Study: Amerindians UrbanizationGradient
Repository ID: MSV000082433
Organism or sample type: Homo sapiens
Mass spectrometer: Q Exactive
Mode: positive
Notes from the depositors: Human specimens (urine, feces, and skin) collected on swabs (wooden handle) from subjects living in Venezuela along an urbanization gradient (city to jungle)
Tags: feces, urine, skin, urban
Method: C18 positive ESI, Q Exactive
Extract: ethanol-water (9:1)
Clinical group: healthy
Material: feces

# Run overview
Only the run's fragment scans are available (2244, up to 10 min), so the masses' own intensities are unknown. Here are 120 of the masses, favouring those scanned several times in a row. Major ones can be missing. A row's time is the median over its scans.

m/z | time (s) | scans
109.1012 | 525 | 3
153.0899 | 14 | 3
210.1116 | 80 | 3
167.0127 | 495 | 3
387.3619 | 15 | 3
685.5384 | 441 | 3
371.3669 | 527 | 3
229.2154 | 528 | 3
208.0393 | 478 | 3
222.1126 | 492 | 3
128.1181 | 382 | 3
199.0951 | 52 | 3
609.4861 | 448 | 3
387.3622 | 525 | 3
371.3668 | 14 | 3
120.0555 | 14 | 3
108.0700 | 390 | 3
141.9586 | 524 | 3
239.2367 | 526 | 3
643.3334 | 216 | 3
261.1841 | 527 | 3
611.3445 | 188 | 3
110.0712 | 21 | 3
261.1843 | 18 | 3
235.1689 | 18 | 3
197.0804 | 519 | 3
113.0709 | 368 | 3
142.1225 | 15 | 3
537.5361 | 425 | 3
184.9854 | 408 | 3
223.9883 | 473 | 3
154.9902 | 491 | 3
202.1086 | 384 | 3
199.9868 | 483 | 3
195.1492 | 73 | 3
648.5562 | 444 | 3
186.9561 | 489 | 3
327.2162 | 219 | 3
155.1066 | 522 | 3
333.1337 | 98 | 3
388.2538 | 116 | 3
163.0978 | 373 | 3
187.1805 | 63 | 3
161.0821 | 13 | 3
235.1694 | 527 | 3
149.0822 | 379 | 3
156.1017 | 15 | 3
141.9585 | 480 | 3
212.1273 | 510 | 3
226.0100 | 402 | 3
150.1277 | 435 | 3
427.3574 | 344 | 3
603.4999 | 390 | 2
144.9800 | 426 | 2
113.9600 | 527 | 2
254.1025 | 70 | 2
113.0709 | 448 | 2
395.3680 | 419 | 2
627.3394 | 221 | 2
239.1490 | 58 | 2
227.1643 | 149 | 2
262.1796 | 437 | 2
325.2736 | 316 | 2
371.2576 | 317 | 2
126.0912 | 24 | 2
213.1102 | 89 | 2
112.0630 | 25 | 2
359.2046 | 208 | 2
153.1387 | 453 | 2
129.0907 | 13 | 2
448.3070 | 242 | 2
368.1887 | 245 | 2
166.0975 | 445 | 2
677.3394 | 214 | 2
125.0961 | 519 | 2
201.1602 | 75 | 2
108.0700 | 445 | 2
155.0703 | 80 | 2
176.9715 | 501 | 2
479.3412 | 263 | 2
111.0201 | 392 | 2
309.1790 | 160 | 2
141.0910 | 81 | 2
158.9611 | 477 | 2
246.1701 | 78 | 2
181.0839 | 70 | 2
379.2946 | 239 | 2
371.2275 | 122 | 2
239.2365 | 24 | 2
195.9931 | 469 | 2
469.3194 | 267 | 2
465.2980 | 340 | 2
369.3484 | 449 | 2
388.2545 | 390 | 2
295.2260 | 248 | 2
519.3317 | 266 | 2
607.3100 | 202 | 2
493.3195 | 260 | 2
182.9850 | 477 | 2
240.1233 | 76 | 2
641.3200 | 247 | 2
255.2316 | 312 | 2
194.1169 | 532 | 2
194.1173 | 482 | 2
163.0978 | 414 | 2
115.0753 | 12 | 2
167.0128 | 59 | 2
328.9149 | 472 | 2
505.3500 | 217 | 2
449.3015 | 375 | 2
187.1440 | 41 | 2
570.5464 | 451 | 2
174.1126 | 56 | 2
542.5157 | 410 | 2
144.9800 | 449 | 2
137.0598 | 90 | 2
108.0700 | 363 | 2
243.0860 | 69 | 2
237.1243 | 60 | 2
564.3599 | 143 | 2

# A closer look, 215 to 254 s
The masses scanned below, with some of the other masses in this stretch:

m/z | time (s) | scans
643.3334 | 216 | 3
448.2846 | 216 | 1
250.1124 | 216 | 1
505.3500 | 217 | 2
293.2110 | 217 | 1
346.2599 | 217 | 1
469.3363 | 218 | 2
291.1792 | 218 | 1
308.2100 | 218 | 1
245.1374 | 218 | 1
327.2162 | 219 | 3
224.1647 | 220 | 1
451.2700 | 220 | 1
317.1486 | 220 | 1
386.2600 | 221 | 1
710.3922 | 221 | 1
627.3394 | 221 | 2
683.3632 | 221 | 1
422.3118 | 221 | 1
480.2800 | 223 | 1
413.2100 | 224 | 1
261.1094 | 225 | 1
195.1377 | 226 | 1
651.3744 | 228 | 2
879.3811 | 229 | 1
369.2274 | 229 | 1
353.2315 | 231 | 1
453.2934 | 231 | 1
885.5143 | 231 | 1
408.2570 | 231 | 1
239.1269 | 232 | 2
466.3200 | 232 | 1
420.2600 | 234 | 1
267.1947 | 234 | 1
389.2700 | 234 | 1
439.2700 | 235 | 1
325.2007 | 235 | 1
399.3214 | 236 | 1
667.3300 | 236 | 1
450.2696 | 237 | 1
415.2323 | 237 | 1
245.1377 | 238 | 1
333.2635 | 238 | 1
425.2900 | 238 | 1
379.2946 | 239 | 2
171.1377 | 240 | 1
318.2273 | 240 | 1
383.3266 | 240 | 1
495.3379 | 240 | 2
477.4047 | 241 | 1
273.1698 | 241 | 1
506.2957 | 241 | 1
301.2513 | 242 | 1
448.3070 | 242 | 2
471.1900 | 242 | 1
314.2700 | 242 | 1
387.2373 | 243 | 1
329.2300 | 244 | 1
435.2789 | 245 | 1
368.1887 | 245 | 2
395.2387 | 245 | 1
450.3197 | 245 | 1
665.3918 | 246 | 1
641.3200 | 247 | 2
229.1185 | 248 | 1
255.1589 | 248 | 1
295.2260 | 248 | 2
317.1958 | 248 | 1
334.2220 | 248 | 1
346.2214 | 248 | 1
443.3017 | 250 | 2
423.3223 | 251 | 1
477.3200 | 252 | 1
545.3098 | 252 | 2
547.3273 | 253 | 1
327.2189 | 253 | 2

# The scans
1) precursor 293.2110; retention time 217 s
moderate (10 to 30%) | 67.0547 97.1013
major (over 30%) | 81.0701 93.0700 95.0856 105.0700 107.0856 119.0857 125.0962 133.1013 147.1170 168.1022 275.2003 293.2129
The ion is C18H29O3+. Confidence 1.00.
Peaks: m/z 67.0547 C5H7+ | m/z 81.0701 C6H9+ | m/z 93.0700 C7H9+ | m/z 95.0856 C7H11+ | m/z 97.1013 C7H13+ | m/z 105.0700 C8H9+ | m/z 107.0856 C8H11+ | m/z 119.0857 C9H11+ | m/z 125.0962 C8H13O+ | m/z 133.1013 C10H13+ | m/z 147.1170 C11H15+ | m/z 275.2003 C18H27O2+ (H2O lost) | m/z 293.2129 precursor

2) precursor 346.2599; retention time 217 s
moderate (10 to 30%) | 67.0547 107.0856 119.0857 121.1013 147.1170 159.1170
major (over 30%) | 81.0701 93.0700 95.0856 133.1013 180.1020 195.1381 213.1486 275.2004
The ion is C18H36NO5+. Confidence 1.00. Likely class: Fatty Acyls.
Peaks: m/z 67.0547 C5H7+ | m/z 81.0701 C6H9+ | m/z 93.0700 C7H9+ | m/z 95.0856 C7H11+ | m/z 107.0856 C8H11+ | m/z 119.0857 C9H11+ | m/z 133.1013 C10H13+ | m/z 147.1170 C11H15+ | m/z 159.1170 C12H15+ | m/z 180.1020 C10H14NO2+ | m/z 213.1486 C12H21O3+ | m/z 275.2004 C18H27O2+

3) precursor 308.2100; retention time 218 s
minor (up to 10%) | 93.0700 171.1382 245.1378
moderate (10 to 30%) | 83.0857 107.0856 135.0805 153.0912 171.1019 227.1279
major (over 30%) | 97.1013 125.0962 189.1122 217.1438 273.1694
Fragments with one fitting formula: 107.0856 C8H11+, 97.1013 C7H13+, 93.0700 C7H9+, 83.0857 C6H11+. No confident formula. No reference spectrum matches.

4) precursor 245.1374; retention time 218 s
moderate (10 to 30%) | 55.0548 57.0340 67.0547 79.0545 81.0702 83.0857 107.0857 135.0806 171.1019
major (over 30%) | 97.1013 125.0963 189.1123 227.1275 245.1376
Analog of Diethyl 2-methyl-3-oxosuccinate (CCOC(=O)C(=O)C(C)C(=O)OCC); mass difference +42.0470, +C3H6. (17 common, 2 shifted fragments) Ion C12H21O5+, neutral C12H20O5. The link is tentative.
Peaks: m/z 55.0548 C4H7+ | m/z 57.0340 C3H5O+ | m/z 67.0547 C5H7+ | m/z 79.0545 C6H7+ | m/z 81.0702 C6H9+ | m/z 83.0857 C6H11+ | m/z 97.1013 C7H13+ | m/z 107.0857 C8H11+ | m/z 125.0963 C8H13O+ | m/z 135.0806 C9H11O+ | m/z 171.1019 C9H15O3+ (C3H6O2 lost) | m/z 189.1123 C9H17O4+ (C3H4O lost) | m/z 245.1376 precursor

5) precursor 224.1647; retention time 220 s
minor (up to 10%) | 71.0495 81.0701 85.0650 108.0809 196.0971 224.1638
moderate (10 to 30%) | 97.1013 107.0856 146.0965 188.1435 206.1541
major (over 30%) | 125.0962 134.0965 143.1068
The ion is C13H22NO2+. Confidence 1.00.
Peaks: m/z 71.0495 C4H7O+ | m/z 81.0701 C6H9+ | m/z 85.0650 C5H9O+ | m/z 97.1013 C7H13+ | m/z 107.0856 C8H11+ | m/z 108.0809 C7H10N+ | m/z 125.0962 C8H13O+ (C5H9NO lost) | m/z 134.0965 C9H12N+ (C4H10O2 lost) | m/z 143.1068 C8H15O2+ (C5H7N lost) | m/z 146.0965 C10H12N+ | m/z 188.1435 C13H18N+ (2 H2O lost) | m/z 206.1541 C13H20NO+ (H2O lost) | m/z 224.1638 precursor

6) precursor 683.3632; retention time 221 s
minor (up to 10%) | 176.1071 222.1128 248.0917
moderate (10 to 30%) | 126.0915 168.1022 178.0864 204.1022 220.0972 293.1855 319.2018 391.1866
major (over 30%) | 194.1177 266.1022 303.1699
No confident formula. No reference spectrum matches.

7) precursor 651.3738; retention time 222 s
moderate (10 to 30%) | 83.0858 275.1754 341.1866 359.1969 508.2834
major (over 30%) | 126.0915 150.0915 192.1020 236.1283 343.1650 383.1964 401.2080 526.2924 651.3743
Fragments with one fitting formula: 83.0858 C6H11+. No confident formula. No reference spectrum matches.

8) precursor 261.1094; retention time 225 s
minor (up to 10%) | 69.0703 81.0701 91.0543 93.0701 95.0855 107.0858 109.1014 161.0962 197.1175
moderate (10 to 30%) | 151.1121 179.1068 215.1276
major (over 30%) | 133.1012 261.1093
The ion is C13H18NaO4+. Another ion of the same compound would help confirm this. Confidence 0.93.
Peaks: m/z 69.0703 C5H9+ | m/z 81.0701 C6H9+ | m/z 91.0543 C7H7+ | m/z 93.0701 C7H9+ | m/z 95.0855 C7H11+ | m/z 107.0858 C8H11+ | m/z 109.1014 C8H13+ | m/z 133.1012 C10H13+ | m/z 151.1121 C10H15O+ | m/z 161.0962 C11H13O+ | m/z 179.1068 C11H15O2+ (C2H3NaO2 lost) | m/z 197.1175 C11H17O3+ (C2HNaO lost) | m/z 261.1093 precursor

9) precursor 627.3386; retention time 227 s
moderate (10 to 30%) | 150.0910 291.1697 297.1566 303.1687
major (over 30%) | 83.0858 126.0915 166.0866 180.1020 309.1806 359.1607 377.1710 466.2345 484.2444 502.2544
C33H47N4O8+; most likely C33H46N4O8 as [M+H]+. No structure assigned. Confidence 0.92. Likely class: Tetrapyrroles and derivatives.
Peaks: m/z 83.0858 C6H11+ | m/z 126.0915 C7H12NO+ | m/z 150.0910 C9H12NO+ | m/z 166.0866 C9H12NO2+ | m/z 180.1020 C10H14NO2+ | m/z 291.1697 C16H23N2O3+ | m/z 303.1687 C17H23N2O3+ | m/z 309.1806 C16H25N2O4+ | m/z 359.1607 C19H23N2O5+ | m/z 377.1710 C19H25N2O6+ | m/z 466.2345 C26H32N3O5+ | m/z 484.2444 C26H34N3O6+ | m/z 502.2544 C26H36N3O7+

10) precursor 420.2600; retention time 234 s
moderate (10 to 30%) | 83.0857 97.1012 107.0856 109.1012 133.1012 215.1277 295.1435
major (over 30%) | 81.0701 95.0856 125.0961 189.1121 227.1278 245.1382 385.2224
C20H38NO8+; most likely C20H34O8 as [M+NH4]+. No structure assigned. Confidence 0.91.
Peaks: m/z 81.0701 C6H9+ | m/z 83.0857 C6H11+ | m/z 95.0856 C7H11+ | m/z 97.1012 C7H13+ | m/z 107.0856 C8H11+ | m/z 109.1012 C8H13+ | m/z 125.0961 C8H13O+ | m/z 133.1012 C10H13+ | m/z 189.1121 C9H17O4+ | m/z 215.1277 C11H19O4+ | m/z 227.1278 C12H19O4+ | m/z 245.1382 C12H21O5+ | m/z 385.2224 C20H33O7+ (H2O + NH3 lost)

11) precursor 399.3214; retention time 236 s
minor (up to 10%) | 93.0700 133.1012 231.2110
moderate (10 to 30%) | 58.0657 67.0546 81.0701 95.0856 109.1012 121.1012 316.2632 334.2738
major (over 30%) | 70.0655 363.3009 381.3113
C22H43N2O4+; most likely C22H42N2O4 as [M+H]+. No structure assigned. Confidence 0.92.
Peaks: m/z 58.0657 C3H8N+ | m/z 67.0546 C5H7+ | m/z 70.0655 C4H8N+ | m/z 81.0701 C6H9+ | m/z 93.0700 C7H9+ | m/z 95.0856 C7H11+ | m/z 109.1012 C8H13+ | m/z 133.1012 C10H13+ | m/z 316.2632 C21H34NO+ | m/z 334.2738 C21H36NO2+ | m/z 363.3009 C22H39N2O2+ (2 H2O lost) | m/z 381.3113 C22H41N2O3+ (H2O lost)

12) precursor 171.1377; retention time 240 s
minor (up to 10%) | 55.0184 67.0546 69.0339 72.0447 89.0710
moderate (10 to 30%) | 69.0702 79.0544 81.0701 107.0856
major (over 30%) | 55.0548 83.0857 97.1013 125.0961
The ion is C10H19O2+. Possibly formed in the source. Confidence 1.00.
Peaks: m/z 55.0184 C3H3O+ | m/z 55.0548 C4H7+ | m/z 67.0546 C5H7+ | m/z 69.0339 C4H5O+ | m/z 69.0702 C5H9+ | m/z 79.0544 C6H7+ | m/z 81.0701 C6H9+ (C4H10O2 lost) | m/z 83.0857 C6H11+ (C4H8O2 lost) | m/z 97.1013 C7H13+ (C3H6O2 lost) | m/z 107.0856 C8H11+ | m/z 125.0961 C8H13O+ (C2H6O lost)

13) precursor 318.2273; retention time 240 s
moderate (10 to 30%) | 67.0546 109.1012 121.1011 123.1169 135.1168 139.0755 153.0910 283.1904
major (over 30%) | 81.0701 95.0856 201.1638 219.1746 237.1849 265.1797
C16H32NO5+; most likely C16H28O5 as [M+NH4]+. No structure assigned. Confidence 0.99.
Peaks: m/z 67.0546 C5H7+ | m/z 81.0701 C6H9+ | m/z 95.0856 C7H11+ | m/z 109.1012 C8H13+ | m/z 123.1169 C9H15+ | m/z 135.1168 C10H15+ | m/z 139.0755 C8H11O2+ | m/z 153.0910 C9H13O2+ | m/z 201.1638 C15H21+ | m/z 219.1746 C15H23O+ | m/z 237.1849 C15H25O2+ | m/z 265.1797 C16H25O3+ (2 H2O + NH3 lost) | m/z 283.1904 C16H27O4+ (H2O + NH3 lost)

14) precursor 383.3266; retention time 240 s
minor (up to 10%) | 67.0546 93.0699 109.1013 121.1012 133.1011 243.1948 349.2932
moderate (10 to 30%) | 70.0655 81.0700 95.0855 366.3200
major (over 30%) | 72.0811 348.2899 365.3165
C22H43N2O3+; most likely C22H42N2O3 as [M+H]+. No structure assigned. Confidence 0.97.
Peaks: m/z 67.0546 C5H7+ | m/z 70.0655 C4H8N+ | m/z 72.0811 C4H10N+ | m/z 81.0700 C6H9+ | m/z 93.0699 C7H9+ | m/z 95.0855 C7H11+ | m/z 109.1013 C8H13+ | m/z 133.1011 C10H13+ | m/z 243.1948 C14H27O3+ | m/z 348.2899 C22H38NO2+ (H2O + NH3 lost) | m/z 365.3165 C22H41N2O2+ (H2O lost)

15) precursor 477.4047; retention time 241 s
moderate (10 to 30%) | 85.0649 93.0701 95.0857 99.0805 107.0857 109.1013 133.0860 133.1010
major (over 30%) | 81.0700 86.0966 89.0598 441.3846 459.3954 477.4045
C29H53N2O3+; most likely C29H52N2O3 as [M+H]+. No structure assigned. Confidence 0.96. Likely class: Steroids and steroid derivatives.
Structure candidates for C29H52N2O3 [M+H]+, most likely first: CC(CCC(=O)NCCCCCN)C1CCC2C3CC(O)C4CC(O)CCC4(C)C3CCC12C (in silico), p=0.13 | CC(CCC(=O)NCCCCCN)C1CCC2C3C(O)CC4CCCCC4(C)C3CC(O)C12C (in silico), p=0.04 | none of these, p=0.83
Peaks: m/z 81.0700 C6H9+ | m/z 85.0649 C5H9O+ | m/z 86.0966 C5H12N+ | m/z 93.0701 C7H9+ | m/z 95.0857 C7H11+ | m/z 99.0805 C6H11O+ | m/z 107.0857 C8H11+ | m/z 109.1013 C8H13+ | m/z 133.1010 C10H13+ | m/z 441.3846 C29H49N2O+ (2 H2O lost) | m/z 459.3954 C29H51N2O2+ (H2O lost) | m/z 477.4045 precursor

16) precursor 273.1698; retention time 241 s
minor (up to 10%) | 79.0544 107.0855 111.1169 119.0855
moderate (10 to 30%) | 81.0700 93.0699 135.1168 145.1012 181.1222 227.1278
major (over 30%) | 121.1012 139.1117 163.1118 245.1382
C14H25O5+; most likely C14H24O5 as [M+H]+. No structure assigned. Confidence 0.98.
Peaks: m/z 79.0544 C6H7+ | m/z 81.0700 C6H9+ | m/z 93.0699 C7H9+ | m/z 107.0855 C8H11+ | m/z 111.1169 C8H15+ | m/z 119.0855 C9H11+ | m/z 135.1168 C10H15+ | m/z 139.1117 C9H15O+ | m/z 145.1012 C11H13+ | m/z 163.1118 C11H15O+ | m/z 181.1222 C11H17O2+ (C3H8O3 lost) | m/z 227.1278 C12H19O4+ (C2H6O lost) | m/z 245.1382 C12H21O5+ (C2H4 lost)

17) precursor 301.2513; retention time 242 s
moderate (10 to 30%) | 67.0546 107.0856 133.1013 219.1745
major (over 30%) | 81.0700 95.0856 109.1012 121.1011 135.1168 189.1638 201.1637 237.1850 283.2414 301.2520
The ion is C21H33O+. Confidence 1.00.
Structure candidates for C21H32O [M+H]+, most likely first: C#CC1(O)CCC2(C)C(CCC3C4CCCC4(C)CCC32)C1, p=0.09 | Allylestrenol, C=CCC1(O)CCC2C3CCC4=CCCCC4C3CCC21C, p=0.08 | none of these, p=0.83
Peaks: m/z 67.0546 C5H7+ | m/z 81.0700 C6H9+ | m/z 95.0856 C7H11+ | m/z 107.0856 C8H11+ | m/z 109.1012 C8H13+ | m/z 133.1013 C10H13+ | m/z 135.1168 C10H15+ | m/z 189.1638 C14H21+ | m/z 201.1637 C15H21+ | m/z 219.1745 C15H23O+ (C6H10 lost) | m/z 283.2414 C21H31+ (H2O lost) | m/z 301.2520 precursor

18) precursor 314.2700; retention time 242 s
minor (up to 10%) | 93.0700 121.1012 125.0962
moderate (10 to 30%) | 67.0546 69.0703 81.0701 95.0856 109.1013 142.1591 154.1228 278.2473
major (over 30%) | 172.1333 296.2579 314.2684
The ion is C18H36NO3+. Confidence 1.00.
Peaks: m/z 67.0546 C5H7+ | m/z 69.0703 C5H9+ | m/z 81.0701 C6H9+ | m/z 93.0700 C7H9+ | m/z 95.0856 C7H11+ | m/z 109.1013 C8H13+ | m/z 125.0962 C8H13O+ | m/z 142.1591 C9H20N+ | m/z 154.1228 C9H16NO+ | m/z 172.1333 C9H18NO2+ | m/z 278.2473 C18H32NO+ (2 H2O lost) | m/z 296.2579 C18H34NO2+ (H2O lost) | m/z 314.2684 precursor

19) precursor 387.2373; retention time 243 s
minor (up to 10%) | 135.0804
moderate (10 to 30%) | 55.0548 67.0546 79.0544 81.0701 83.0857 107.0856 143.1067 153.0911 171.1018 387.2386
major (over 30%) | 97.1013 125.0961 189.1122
The ion is C20H35O7+. Confidence 1.00.
Peaks: m/z 55.0548 C4H7+ | m/z 67.0546 C5H7+ | m/z 79.0544 C6H7+ | m/z 81.0701 C6H9+ | m/z 83.0857 C6H11+ | m/z 97.1013 C7H13+ | m/z 107.0856 C8H11+ | m/z 125.0961 C8H13O+ | m/z 135.0804 C9H11O+ | m/z 143.1067 C8H15O2+ | m/z 153.0911 C9H13O2+ | m/z 171.1018 C9H15O3+ | m/z 189.1122 C9H17O4+ | m/z 387.2386 precursor

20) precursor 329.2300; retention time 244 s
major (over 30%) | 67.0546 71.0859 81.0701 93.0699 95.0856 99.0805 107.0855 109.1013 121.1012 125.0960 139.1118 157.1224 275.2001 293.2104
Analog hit: FA 18:1;O2 | [M+H]+ | delta +13.9793 | +O -H2. (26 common, 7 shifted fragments) Likely C18H32O5, observed as [M+H]+. The scaffold is a hypothesis.
Peaks: m/z 67.0546 C5H7+ | m/z 71.0859 C5H11+ | m/z 81.0701 C6H9+ | m/z 93.0699 C7H9+ | m/z 95.0856 C7H11+ | m/z 107.0855 C8H11+ | m/z 109.1013 C8H13+ | m/z 125.0960 C8H13O+ | m/z 139.1118 C9H15O+ | m/z 275.2001 C18H27O2+ (3 H2O lost) | m/z 293.2104 C18H29O3+ (2 H2O lost)

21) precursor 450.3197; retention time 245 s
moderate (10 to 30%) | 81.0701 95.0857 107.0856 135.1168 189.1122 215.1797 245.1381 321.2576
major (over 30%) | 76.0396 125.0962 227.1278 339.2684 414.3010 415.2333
Level 3: C26H43NO5 | [M+H]+ | Glycoursodeoxycholic acid or isomer | CC(CCC(=O)NCC(=O)O)C1CCC2C3C(O)CC4CC(O)CCC4(C)C3CCC12C The isomer glycodeoxycholic acid (CC(CCC(=O)NCC(=O)O)C1CCC2C3CCC4CC(O)CCC4(C)C3CC(O)C12C) fits about as well. (Steroids and steroid derivatives).
Peaks: m/z 76.0396 C2H6NO2+ | m/z 81.0701 C6H9+ | m/z 95.0857 C7H11+ | m/z 107.0856 C8H11+ | m/z 135.1168 C10H15+ | m/z 215.1797 C16H23+ | m/z 321.2576 C24H33+ | m/z 339.2684 C24H35O+ | m/z 414.3010 C26H40NO3+ (2 H2O lost)

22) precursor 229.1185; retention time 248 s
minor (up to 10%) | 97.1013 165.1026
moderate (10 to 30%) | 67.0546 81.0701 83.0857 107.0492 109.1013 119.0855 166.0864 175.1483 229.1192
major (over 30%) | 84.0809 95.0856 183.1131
C10H17N2O4+; most likely C10H16N2O4 as [M+H]+. No structure assigned. Confidence 0.71.
Peaks: m/z 67.0546 C5H7+ | m/z 81.0701 C6H9+ | m/z 83.0857 C6H11+ | m/z 84.0809 C5H10N+ | m/z 95.0856 C7H11+ | m/z 97.1013 C7H13+ | m/z 107.0492 C7H7O+ | m/z 109.1013 C8H13+ | m/z 119.0855 C9H11+ | m/z 165.1026 C9H13N2O+ (CH2O2 + H2O lost) | m/z 166.0864 C9H12NO2+ (CH5NO2 lost) | m/z 183.1131 C9H15N2O2+ (CH2O2 lost) | m/z 229.1192 precursor

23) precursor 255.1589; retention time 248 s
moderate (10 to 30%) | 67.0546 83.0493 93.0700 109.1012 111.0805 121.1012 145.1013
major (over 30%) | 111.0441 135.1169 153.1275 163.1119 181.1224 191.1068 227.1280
C14H23O4+; most likely C14H22O4 as [M+H]+. No structure assigned. Confidence 0.97.
Structure candidates for C14H22O4 [M+H]+, most likely first: ethyl 7-(3-hydroxy-5-oxocyclopenten-1-yl)heptanoate, CCOC(=O)CCCCCCC1=CC(O)CC1=O, p=0.10 | ethyl 7-(2,5-dioxocyclopentyl)heptanoate, CCOC(=O)CCCCCCC1C(=O)CCC1=O, p=0.10 | none of these, p=0.80
Peaks: m/z 67.0546 C5H7+ | m/z 83.0493 C5H7O+ | m/z 93.0700 C7H9+ | m/z 109.1012 C8H13+ | m/z 111.0441 C6H7O2+ | m/z 111.0805 C7H11O+ | m/z 135.1169 C10H15+ | m/z 145.1013 C11H13+ | m/z 153.1275 C10H17O+ | m/z 163.1119 C11H15O+ (C3H8O3 lost) | m/z 181.1224 C11H17O2+ (C3H6O2 lost) | m/z 191.1068 C12H15O2+ | m/z 227.1280 C12H19O4+ (C2H4 lost)

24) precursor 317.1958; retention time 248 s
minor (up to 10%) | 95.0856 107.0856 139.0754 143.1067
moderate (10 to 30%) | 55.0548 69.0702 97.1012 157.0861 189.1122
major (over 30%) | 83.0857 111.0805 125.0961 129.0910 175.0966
C16H29O6+; most likely C16H28O6 as [M+H]+. No structure assigned. Confidence 0.97.
Structure candidates for C16H28O6 [M+H]+, most likely first: O=C(O)CCCCCCCOC(=O)CCCCCCC(=O)O (in silico), p=0.14 | CCC(CCCC(=O)O)COC(=O)CCCCCCC(=O)O (in silico), p=0.04 | none of these, p=0.82
Peaks: m/z 55.0548 C4H7+ | m/z 69.0702 C5H9+ | m/z 83.0857 C6H11+ | m/z 95.0856 C7H11+ | m/z 97.1012 C7H13+ | m/z 107.0856 C8H11+ | m/z 111.0805 C7H11O+ | m/z 125.0961 C8H13O+ | m/z 129.0910 C7H13O2+ | m/z 139.0754 C8H11O2+ | m/z 143.1067 C8H15O2+ | m/z 157.0861 C8H13O3+ | m/z 175.0966 C8H15O4+ | m/z 189.1122 C9H17O4+

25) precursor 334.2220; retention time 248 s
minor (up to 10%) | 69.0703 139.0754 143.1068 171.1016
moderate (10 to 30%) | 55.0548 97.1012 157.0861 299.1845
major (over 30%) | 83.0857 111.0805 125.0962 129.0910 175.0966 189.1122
Appears at about the same time as scan 24, and together they fit one molecule, C16H28O6, as [M+H]+ there and [M+NH4]+ here. That would make the ion C16H32NO6+.
Peaks: m/z 55.0548 C4H7+ | m/z 69.0703 C5H9+ | m/z 83.0857 C6H11+ | m/z 97.1012 C7H13+ | m/z 111.0805 C7H11O+ | m/z 125.0962 C8H13O+ | m/z 129.0910 C7H13O2+ | m/z 139.0754 C8H11O2+ | m/z 143.1068 C8H15O2+ | m/z 157.0861 C8H13O3+ | m/z 171.1016 C9H15O3+ | m/z 175.0966 C8H15O4+ | m/z 189.1122 C9H17O4+ | m/z 299.1845 C16H27O5+ (H2O + NH3 lost)

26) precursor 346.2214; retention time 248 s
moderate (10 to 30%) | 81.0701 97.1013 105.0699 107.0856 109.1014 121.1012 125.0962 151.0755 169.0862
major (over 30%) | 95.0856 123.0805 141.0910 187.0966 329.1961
C17H32NO6+; most likely C17H28O6 as [M+NH4]+. No structure assigned. Confidence 0.88.
Peaks: m/z 81.0701 C6H9+ | m/z 95.0856 C7H11+ | m/z 97.1013 C7H13+ | m/z 105.0699 C8H9+ | m/z 107.0856 C8H11+ | m/z 109.1014 C8H13+ | m/z 123.0805 C8H11O+ | m/z 125.0962 C8H13O+ | m/z 141.0910 C8H13O2+ | m/z 151.0755 C9H11O2+ | m/z 169.0862 C9H13O3+ | m/z 187.0966 C9H15O4+ | m/z 329.1961 C17H29O6+ (NH3 lost)

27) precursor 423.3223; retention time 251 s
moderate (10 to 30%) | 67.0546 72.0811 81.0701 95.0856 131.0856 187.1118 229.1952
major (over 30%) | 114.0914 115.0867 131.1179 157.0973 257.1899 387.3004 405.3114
C24H43N2O4+; most likely C24H42N2O4 as [M+H]+. No structure assigned. Confidence 0.88.
Peaks: m/z 67.0546 C5H7+ | m/z 72.0811 C4H10N+ | m/z 81.0701 C6H9+ | m/z 95.0856 C7H11+ | m/z 114.0914 C6H12NO+ | m/z 115.0867 C5H11N2O+ | m/z 131.0856 C10H11+ | m/z 131.1179 C6H15N2O+ | m/z 157.0973 C7H13N2O2+ | m/z 187.1118 C13H15O+ | m/z 229.1952 C17H25+ | m/z 387.3004 C24H39N2O2+ (2 H2O lost) | m/z 405.3114 C24H41N2O3+ (H2O lost)

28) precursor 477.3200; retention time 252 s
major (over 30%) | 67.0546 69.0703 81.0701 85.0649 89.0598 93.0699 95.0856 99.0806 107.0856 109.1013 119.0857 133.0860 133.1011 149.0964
The ion is C28H45O6+. Confidence 1.00. Likely class: Prenol lipids.
Peaks: m/z 67.0546 C5H7+ | m/z 69.0703 C5H9+ | m/z 81.0701 C6H9+ | m/z 85.0649 C5H9O+ | m/z 93.0699 C7H9+ | m/z 95.0856 C7H11+ | m/z 99.0806 C6H11O+ | m/z 107.0856 C8H11+ | m/z 109.1013 C8H13+ | m/z 119.0857 C9H11+ | m/z 133.1011 C10H13+ | m/z 149.0964 C10H13O+

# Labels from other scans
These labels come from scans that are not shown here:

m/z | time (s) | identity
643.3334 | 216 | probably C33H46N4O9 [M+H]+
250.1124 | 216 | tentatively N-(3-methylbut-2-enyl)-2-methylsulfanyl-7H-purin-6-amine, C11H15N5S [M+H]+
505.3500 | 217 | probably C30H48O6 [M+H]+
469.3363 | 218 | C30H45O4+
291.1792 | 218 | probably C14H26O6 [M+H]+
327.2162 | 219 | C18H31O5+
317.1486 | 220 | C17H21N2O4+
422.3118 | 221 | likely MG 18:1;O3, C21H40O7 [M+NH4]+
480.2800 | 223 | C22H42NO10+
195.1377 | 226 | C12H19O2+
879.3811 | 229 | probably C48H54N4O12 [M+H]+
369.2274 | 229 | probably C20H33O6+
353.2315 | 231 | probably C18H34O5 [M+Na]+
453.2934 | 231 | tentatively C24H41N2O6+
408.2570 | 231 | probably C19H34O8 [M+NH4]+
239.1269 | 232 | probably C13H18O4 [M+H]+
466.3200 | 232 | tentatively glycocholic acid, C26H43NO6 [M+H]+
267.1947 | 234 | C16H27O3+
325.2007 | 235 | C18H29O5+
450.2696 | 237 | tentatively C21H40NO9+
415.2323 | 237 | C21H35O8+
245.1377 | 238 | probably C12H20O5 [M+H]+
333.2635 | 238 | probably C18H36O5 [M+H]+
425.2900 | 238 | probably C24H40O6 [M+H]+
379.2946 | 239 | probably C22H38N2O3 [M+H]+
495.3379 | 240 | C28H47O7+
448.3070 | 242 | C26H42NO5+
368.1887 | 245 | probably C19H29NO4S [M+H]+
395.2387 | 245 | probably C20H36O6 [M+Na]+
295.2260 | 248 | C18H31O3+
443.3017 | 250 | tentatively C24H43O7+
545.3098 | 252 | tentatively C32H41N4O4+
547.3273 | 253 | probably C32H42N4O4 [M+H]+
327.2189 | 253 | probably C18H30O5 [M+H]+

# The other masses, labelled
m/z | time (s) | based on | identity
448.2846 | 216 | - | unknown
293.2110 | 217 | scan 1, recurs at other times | C18H29O3+ (perhaps background, or a peak's tail)
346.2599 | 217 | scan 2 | C18H36NO5+
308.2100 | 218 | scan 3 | unknown
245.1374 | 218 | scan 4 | C12H21O5+
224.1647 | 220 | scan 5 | C13H22NO2+
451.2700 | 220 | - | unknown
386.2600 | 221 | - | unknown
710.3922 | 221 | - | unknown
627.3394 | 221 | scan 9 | probably C33H46N4O8 [M+H]+
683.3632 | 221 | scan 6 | unknown
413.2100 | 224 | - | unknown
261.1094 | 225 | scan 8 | probably C13H18NaO4+
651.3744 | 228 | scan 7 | unknown
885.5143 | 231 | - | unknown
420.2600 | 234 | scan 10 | probably C20H34O8 [M+NH4]+
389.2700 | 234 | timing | probably [M+H-2H2O]+ of the molecule that gives 425.2900 (C24H40O6)
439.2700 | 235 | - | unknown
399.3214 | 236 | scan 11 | probably C22H42N2O4 [M+H]+
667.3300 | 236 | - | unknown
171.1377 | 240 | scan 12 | C10H19O2+
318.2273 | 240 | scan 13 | probably C16H28O5 [M+NH4]+
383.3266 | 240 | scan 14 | probably C22H42N2O3 [M+H]+
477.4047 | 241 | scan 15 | probably C29H52N2O3 [M+H]+
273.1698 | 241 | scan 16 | probably C14H24O5 [M+H]+
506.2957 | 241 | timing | probably [2M+NH4]+ of the molecule that gives 245.1377 (C12H20O5)
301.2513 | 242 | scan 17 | C21H33O+
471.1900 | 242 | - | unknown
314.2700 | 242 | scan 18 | C18H36NO3+
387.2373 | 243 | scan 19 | C20H35O7+
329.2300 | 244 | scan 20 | probably C18H32O5 [M+H]+
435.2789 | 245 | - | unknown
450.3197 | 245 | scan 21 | tentatively Glycoursodeoxycholic acid or an isomer, C26H43NO5 [M+H]+
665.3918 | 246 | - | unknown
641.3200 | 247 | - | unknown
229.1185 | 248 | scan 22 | probably C10H16N2O4 [M+H]+
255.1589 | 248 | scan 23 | probably C14H22O4 [M+H]+
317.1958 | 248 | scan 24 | probably C16H28O6 [M+H]+
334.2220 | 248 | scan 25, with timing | probably [M+NH4]+ of the molecule that gives 317.1958 (C16H28O6)
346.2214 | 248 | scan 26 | probably C17H28O6 [M+NH4]+
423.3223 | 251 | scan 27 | probably C24H42N2O4 [M+H]+
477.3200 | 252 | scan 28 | C28H45O6+

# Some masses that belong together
- At 238 s, 2 masses probably come from one molecule, C12H20O5: 245.1377 [M+H]+ and 506.2957 [2M+NH4]+.
- At 238 s, 2 masses probably come from one molecule, C24H40O6: 425.2900 [M+H]+ and 389.2700 [M+H-2H2O]+.
- At 248 s, 2 masses probably come from one molecule, C16H28O6: 317.1958 [M+H]+ and 334.2220 [M+NH4]+.